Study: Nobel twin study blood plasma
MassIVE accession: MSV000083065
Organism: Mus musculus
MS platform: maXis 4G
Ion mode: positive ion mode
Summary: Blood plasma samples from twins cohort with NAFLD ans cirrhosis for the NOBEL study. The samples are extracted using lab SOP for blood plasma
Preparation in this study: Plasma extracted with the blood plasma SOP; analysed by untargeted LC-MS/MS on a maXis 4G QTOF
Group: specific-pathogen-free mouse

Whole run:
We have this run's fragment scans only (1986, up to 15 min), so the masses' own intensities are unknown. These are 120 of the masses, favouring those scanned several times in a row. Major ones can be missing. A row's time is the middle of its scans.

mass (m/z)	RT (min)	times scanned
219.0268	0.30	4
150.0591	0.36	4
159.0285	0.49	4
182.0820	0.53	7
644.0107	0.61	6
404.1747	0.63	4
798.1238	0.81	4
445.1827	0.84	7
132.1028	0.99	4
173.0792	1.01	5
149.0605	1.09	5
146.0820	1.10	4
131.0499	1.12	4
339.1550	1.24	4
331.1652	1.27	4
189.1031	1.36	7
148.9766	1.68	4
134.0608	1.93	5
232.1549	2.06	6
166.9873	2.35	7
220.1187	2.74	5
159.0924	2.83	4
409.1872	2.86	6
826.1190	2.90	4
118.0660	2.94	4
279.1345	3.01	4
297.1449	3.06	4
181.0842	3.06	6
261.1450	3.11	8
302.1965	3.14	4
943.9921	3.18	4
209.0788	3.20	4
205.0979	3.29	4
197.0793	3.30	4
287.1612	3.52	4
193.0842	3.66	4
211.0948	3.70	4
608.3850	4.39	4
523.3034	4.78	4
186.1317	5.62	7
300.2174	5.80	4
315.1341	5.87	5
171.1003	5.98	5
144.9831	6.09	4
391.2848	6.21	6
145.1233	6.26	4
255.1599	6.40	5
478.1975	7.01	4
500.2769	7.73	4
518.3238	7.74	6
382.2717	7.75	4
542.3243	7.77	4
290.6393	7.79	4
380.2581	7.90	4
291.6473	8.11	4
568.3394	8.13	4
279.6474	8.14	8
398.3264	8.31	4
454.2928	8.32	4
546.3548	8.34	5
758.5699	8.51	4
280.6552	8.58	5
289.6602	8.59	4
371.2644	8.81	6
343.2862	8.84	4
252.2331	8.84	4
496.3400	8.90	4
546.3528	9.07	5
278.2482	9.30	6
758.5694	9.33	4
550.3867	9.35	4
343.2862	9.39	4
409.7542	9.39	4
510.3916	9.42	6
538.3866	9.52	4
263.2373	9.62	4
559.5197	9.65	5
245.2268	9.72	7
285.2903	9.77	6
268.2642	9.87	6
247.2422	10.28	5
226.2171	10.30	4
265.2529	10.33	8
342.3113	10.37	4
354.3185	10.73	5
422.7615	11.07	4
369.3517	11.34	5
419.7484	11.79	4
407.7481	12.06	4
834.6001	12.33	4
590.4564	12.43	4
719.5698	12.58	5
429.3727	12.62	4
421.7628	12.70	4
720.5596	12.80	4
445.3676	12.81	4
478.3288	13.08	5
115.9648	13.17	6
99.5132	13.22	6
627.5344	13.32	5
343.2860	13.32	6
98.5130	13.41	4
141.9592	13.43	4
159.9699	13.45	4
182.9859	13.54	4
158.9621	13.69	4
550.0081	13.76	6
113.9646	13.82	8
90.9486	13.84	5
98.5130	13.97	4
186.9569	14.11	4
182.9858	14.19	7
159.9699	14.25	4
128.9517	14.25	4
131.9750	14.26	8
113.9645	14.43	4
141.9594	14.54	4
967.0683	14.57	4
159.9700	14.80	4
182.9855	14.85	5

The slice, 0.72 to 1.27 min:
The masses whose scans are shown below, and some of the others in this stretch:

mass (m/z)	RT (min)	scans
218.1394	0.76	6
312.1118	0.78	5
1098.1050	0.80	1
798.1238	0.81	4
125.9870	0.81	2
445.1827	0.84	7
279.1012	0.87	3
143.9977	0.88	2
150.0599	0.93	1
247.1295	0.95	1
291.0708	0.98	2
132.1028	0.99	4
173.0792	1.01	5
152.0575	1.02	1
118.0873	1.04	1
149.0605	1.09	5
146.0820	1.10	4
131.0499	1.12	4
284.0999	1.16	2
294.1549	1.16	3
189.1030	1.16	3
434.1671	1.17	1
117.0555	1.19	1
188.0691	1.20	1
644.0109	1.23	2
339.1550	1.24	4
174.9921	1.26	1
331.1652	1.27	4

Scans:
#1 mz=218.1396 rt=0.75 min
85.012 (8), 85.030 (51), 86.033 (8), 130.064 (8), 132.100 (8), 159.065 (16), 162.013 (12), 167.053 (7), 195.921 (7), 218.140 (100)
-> Ion formula C10H20NO4+; adduct and structure open. A better scan would help confirm this.

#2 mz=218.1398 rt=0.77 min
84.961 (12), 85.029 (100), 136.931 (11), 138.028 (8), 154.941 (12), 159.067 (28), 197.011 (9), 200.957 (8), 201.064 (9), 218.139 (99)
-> Ion formula C10H20NO4+; adduct and structure open. A better scan would help confirm this. Confidence 0.92.
Fragment ions:
- 218.139 C10H20NO4+ precursor
- 159.067 C7H11O4+ (loss of C3H9N)
- 85.029 C4H5O2+ (loss of C6H15NO2)

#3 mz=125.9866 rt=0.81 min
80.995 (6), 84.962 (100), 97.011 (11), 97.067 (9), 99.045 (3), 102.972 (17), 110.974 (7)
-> Likely magnesium adduct ion: MgC3H4NOS+. Confidence 0.61.

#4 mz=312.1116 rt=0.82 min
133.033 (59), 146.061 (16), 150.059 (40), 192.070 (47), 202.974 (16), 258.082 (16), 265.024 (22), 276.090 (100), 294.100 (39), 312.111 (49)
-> Best ion formula, uncertain: C11H22NO7S+.

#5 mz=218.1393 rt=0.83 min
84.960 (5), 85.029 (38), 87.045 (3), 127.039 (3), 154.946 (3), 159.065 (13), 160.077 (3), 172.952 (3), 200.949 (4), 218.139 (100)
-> Ion formula C10H20NO4+; adduct and structure open. Confidence 0.99.
Fragment ions:
- 218.139 C10H20NO4+ precursor
- 159.065 C7H11O4+ (loss of C3H9N)
- 87.045 C4H7O2+ (loss of C6H13NO2)
- 85.029 C4H5O2+ (loss of C6H15NO2)

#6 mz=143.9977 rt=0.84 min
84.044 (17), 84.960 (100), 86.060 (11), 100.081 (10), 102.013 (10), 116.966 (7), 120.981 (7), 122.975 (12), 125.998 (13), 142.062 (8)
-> Unassigned.

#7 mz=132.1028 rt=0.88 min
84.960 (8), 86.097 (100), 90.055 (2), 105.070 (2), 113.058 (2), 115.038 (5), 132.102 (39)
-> Likely formula C6H13NO2 ([M+H]+, ion C6H14NO2+). A better scan would help confirm this. Confidence 0.77.
Ranked candidates for C6H13NO2 [M+H]+:
- Leucine, CC(C)CC(N)C(=O)O: 0.44
- Isoleucine, CCC(C)C(N)C(=O)O: 0.04
- not listed: 0.52
Fragment ions:
- 132.102 C6H14NO2+ precursor
- 86.097 C5H12N+ (loss of CH2O2)

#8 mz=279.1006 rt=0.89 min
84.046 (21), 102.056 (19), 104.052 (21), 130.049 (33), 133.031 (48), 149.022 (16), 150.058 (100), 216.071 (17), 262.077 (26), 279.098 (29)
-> Ion formula C10H19N2O5S+; adduct and structure open.

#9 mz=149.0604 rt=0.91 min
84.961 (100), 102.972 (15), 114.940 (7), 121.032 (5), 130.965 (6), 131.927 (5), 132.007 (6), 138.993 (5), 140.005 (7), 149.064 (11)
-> Ion formula C9H9O2+; adduct and structure open. A better scan would help confirm this. Some main peaks are unassigned, so the spectrum may be mixed.

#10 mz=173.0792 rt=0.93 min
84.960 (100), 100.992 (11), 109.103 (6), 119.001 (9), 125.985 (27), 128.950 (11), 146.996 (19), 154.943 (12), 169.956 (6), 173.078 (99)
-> Reads as inorganic or metal-containing ion. A better scan would help confirm this. Confidence 0.78.

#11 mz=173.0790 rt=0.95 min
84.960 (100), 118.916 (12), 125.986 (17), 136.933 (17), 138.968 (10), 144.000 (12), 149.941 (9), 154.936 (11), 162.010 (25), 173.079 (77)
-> Reads as inorganic or metal-containing ion. A better scan would help confirm this. Confidence 0.77.

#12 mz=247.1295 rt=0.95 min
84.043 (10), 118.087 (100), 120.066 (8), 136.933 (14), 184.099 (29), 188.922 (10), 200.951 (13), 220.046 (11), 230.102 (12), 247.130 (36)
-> Likely formula C10H18N2O5 ([M+H]+, ion C10H19N2O5+). Confidence 0.91. Likely class: Carboxylic acids and derivatives.
Ranked candidates for C10H18N2O5 [M+H]+:
- gamma-glutamylvaline, CC(C)C(NC(=O)CCC(N)C(=O)O)C(=O)O: 0.39
- 2-amino-5-[[(1S)-1-carboxybutyl]amino]-5-oxopentanoic acid, CCCC(NC(=O)CCC(N)C(=O)O)C(=O)O: 0.13
- not listed: 0.48
Fragment ions:
- 247.130 C10H19N2O5+ precursor
- 184.099 C9H14NO3+ (loss of CH5NO2)
- 120.066 C4H10NO3+ (loss of C6H9NO2)
- 118.087 C5H12NO2+ (loss of C5H7NO3)

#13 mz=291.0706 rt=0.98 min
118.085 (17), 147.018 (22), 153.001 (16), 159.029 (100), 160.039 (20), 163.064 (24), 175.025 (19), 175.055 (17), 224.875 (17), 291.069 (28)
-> Best ion formula, uncertain: C10H12N4NaO5+. This ion alone may not settle the call.

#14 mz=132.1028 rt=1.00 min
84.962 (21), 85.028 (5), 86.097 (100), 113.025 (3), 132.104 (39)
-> Best ion formula, uncertain: C6H14NO2+. A better scan would help confirm this. Confidence 0.71.
Ranked candidates for C6H13NO2 [M+H]+:
- Leucine, CC(C)CC(N)C(=O)O: 0.31
- Isoleucine, CCC(C)C(N)C(=O)O: 0.04
- not listed: 0.65
Fragment ions:
- 132.104 C6H14NO2+ precursor
- 86.097 C5H12N+ (loss of CH2O2)

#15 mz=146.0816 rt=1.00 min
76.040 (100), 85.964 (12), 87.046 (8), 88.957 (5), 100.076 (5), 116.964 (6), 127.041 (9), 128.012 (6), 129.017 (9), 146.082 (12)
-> Likely formula C6H11NO3 ([M+H]+, ion C6H12NO3+). A better scan would help confirm this. Confidence 0.81.
Ranked candidates for C6H11NO3 [M+H]+:
- N-Isobutyrylglycine, CC(C)C(=O)NCC(=O)O: 0.35
- not listed: 0.65
Fragment ions:
- 146.082 C6H12NO3+ precursor
- 100.076 C5H10NO+ (loss of CH2O2)
- 76.040 C2H6NO2+ (loss of C4H6O)

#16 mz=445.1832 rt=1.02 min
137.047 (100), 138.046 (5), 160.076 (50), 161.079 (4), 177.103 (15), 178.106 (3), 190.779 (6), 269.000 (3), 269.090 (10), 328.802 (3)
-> No confident match or formula.

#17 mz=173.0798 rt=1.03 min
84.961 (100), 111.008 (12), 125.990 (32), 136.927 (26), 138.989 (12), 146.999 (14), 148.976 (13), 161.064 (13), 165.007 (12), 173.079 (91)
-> Reads as inorganic or metal-containing ion. A better scan would help confirm this. Confidence 0.73.

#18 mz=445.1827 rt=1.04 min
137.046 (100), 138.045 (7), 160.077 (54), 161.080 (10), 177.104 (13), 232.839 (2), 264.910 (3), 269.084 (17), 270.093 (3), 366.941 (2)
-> No annotation.

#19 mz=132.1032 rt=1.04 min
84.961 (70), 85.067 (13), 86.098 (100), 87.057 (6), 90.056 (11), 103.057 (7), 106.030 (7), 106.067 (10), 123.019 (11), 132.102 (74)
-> Precursor loses C3H6 to 90.056, CH2O2 to 86.098. By mass alone: 90.056 C3H8NO2+, 86.098 C5H12N+.

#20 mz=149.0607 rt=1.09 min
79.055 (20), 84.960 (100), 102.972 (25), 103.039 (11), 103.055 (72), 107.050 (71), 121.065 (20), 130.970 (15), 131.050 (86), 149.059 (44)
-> Likely formula C9H8O2 ([M+H]+, ion C9H9O2+). Confidence 0.96.
Fragment ions:
- 149.059 C9H9O2+ precursor
- 131.050 C9H7O+ (loss of H2O)
- 121.065 C8H9O+ (loss of CO)
- 107.050 C7H7O+ (loss of C2H2O)
- 103.055 C8H7+ (loss of CH2O2)
- 79.055 C6H7+ (loss of C3H2O2)

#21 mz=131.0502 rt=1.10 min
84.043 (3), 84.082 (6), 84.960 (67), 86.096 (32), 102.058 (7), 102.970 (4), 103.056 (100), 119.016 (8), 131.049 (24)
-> Appears at about the same time as scan 20, and together they fit one molecule, C9H8O2, as [M+H]+ there and [M+H-H2O]+ here. Without that clue: Precursor loses CO to 103.056. By mass alone: 84.082 C5H10N+.

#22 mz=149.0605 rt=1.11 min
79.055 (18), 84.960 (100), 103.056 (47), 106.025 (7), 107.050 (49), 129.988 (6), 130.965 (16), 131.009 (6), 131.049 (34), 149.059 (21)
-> Best ion formula, uncertain: C9H9O2+. A better scan would help confirm this.

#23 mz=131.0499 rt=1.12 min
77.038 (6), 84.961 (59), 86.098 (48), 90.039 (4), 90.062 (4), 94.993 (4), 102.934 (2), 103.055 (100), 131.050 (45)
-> Comes out with scan 20, and the two masses fit one molecule, C9H8O2, as [M+H]+ there and [M+H-H2O]+ here. Without that clue: Precursor loses CO to 103.055. By mass alone: 103.055 C8H7+, 77.038 C6H5+.

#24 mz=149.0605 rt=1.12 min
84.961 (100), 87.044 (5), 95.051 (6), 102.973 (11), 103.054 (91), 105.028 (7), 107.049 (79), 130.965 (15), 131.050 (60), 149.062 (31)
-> Likely formula C9H8O2 ([M+H]+, ion C9H9O2+). Confidence 0.97.
Fragment ions:
- 149.062 C9H9O2+ precursor
- 131.050 C9H7O+ (loss of H2O)
- 107.049 C7H7O+ (loss of C2H2O)
- 103.054 C8H7+ (loss of CH2O2)

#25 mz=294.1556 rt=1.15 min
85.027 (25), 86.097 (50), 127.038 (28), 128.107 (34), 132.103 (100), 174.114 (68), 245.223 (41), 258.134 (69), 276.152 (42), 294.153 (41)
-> Best ion formula, uncertain: C12H24NO7+.

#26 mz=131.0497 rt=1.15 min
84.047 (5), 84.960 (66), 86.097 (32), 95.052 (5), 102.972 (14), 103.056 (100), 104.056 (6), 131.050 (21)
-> Comes out with scan 20, and together they fit one molecule, C9H8O2, as [M+H]+ there and [M+H-H2O]+ here. From this scan alone: Precursor loses CO to 103.056. By mass alone: 103.056 C8H7+.

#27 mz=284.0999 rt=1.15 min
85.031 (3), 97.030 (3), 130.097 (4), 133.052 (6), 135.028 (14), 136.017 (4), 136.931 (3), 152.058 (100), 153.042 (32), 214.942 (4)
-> Likely formula C10H13N5O5 ([M+H]+, ion C10H14N5O5+). Confidence 0.95. Likely class: Purine nucleosides.
Ranked candidates for C10H13N5O5 [M+H]+:
- Guanosine, Nc1nc2c(ncn2C2OC(CO)C(O)C2O)c(=O)[nH]1: 0.41
- not listed: 0.59
Fragment ions:
- 153.042 C5H5N4O2+ (loss of C5H9NO3)
- 152.058 C5H6N5O+ (loss of C5H8O4)
- 133.052 C6H5N4+ (loss of C4H9NO5)

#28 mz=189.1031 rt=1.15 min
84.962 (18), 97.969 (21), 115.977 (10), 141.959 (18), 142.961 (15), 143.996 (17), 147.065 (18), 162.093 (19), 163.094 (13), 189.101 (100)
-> Precursor loses HCN to 162.093.

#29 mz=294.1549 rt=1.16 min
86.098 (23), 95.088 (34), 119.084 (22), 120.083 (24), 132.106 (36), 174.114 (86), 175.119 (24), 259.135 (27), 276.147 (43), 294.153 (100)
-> Precursor loses H2O to 276.147. By mass alone: 174.114 C8H16NO3+, 86.098 C5H12N+.

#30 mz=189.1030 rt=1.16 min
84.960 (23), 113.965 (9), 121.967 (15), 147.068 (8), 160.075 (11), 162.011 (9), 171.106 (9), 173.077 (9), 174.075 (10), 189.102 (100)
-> Best ion formula, uncertain: C11H13N2O+. A better scan would help confirm this.

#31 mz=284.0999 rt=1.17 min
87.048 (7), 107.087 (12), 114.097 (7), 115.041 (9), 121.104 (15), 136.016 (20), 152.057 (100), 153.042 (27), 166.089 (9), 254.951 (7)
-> Likely formula C10H13N5O5 ([M+H]+, ion C10H14N5O5+). Confidence 0.84. Likely class: Purine nucleosides.
Ranked candidates for C10H13N5O5 [M+H]+:
- Guanosine, Nc1nc2c(ncn2C2OC(CO)C(O)C2O)c(=O)[nH]1: 0.26
- Crotonoside, Nc1nc(O)nc2c1ncn2C1OC(CO)C(O)C1O: 0.04
- not listed: 0.70
Fragment ions:
- 153.042 C5H5N4O2+ (loss of C5H9NO3)
- 136.016 C7H4O3+•

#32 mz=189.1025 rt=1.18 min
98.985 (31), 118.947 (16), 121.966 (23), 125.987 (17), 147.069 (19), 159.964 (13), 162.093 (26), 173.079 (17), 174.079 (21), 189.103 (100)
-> Likely formula C11H12N2O ([M+H]+, ion C11H13N2O+).

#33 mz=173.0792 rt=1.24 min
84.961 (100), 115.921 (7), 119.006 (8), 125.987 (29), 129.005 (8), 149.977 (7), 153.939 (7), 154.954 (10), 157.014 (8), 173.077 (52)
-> Reads as inorganic or metal-containing ion. A better scan would help confirm this. Confidence 0.78.

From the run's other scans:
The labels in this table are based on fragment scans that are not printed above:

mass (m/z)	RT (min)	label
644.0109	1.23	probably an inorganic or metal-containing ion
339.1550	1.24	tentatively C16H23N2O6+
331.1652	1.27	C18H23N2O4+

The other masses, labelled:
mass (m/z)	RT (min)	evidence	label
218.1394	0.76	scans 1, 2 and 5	probably C10H20NO4+
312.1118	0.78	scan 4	tentatively C11H22NO7S+
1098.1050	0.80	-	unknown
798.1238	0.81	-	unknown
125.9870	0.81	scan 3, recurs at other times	probably a magnesium adduct ion (perhaps background, or a peak's tail)
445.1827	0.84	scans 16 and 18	unknown
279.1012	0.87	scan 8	probably C10H19N2O5S+
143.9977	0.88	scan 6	unknown
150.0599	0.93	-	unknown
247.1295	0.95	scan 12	probably C10H18N2O5 [M+H]+
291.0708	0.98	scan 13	tentatively C10H12N4NaO5+
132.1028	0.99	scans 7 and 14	probably C6H13NO2 [M+H]+
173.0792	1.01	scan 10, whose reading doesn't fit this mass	unknown
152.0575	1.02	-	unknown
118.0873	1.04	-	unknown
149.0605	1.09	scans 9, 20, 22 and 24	probably C9H8O2 [M+H]+
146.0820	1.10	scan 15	probably C6H11NO3 [M+H]+
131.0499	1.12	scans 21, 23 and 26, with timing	probably [M+H-H2O]+ of the molecule that gives 149.0605 (C9H8O2)
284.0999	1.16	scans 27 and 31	probably C10H13N5O5 [M+H]+
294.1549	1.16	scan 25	tentatively C12H24NO7+
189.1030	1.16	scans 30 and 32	probably C11H12N2O [M+H]+
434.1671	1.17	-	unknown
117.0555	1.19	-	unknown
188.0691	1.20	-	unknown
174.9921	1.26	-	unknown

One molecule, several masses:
- At 1.09 min, 2 masses probably come from one molecule, C9H8O2: 149.0605 [M+H]+ and 131.0499 [M+H-H2O]+.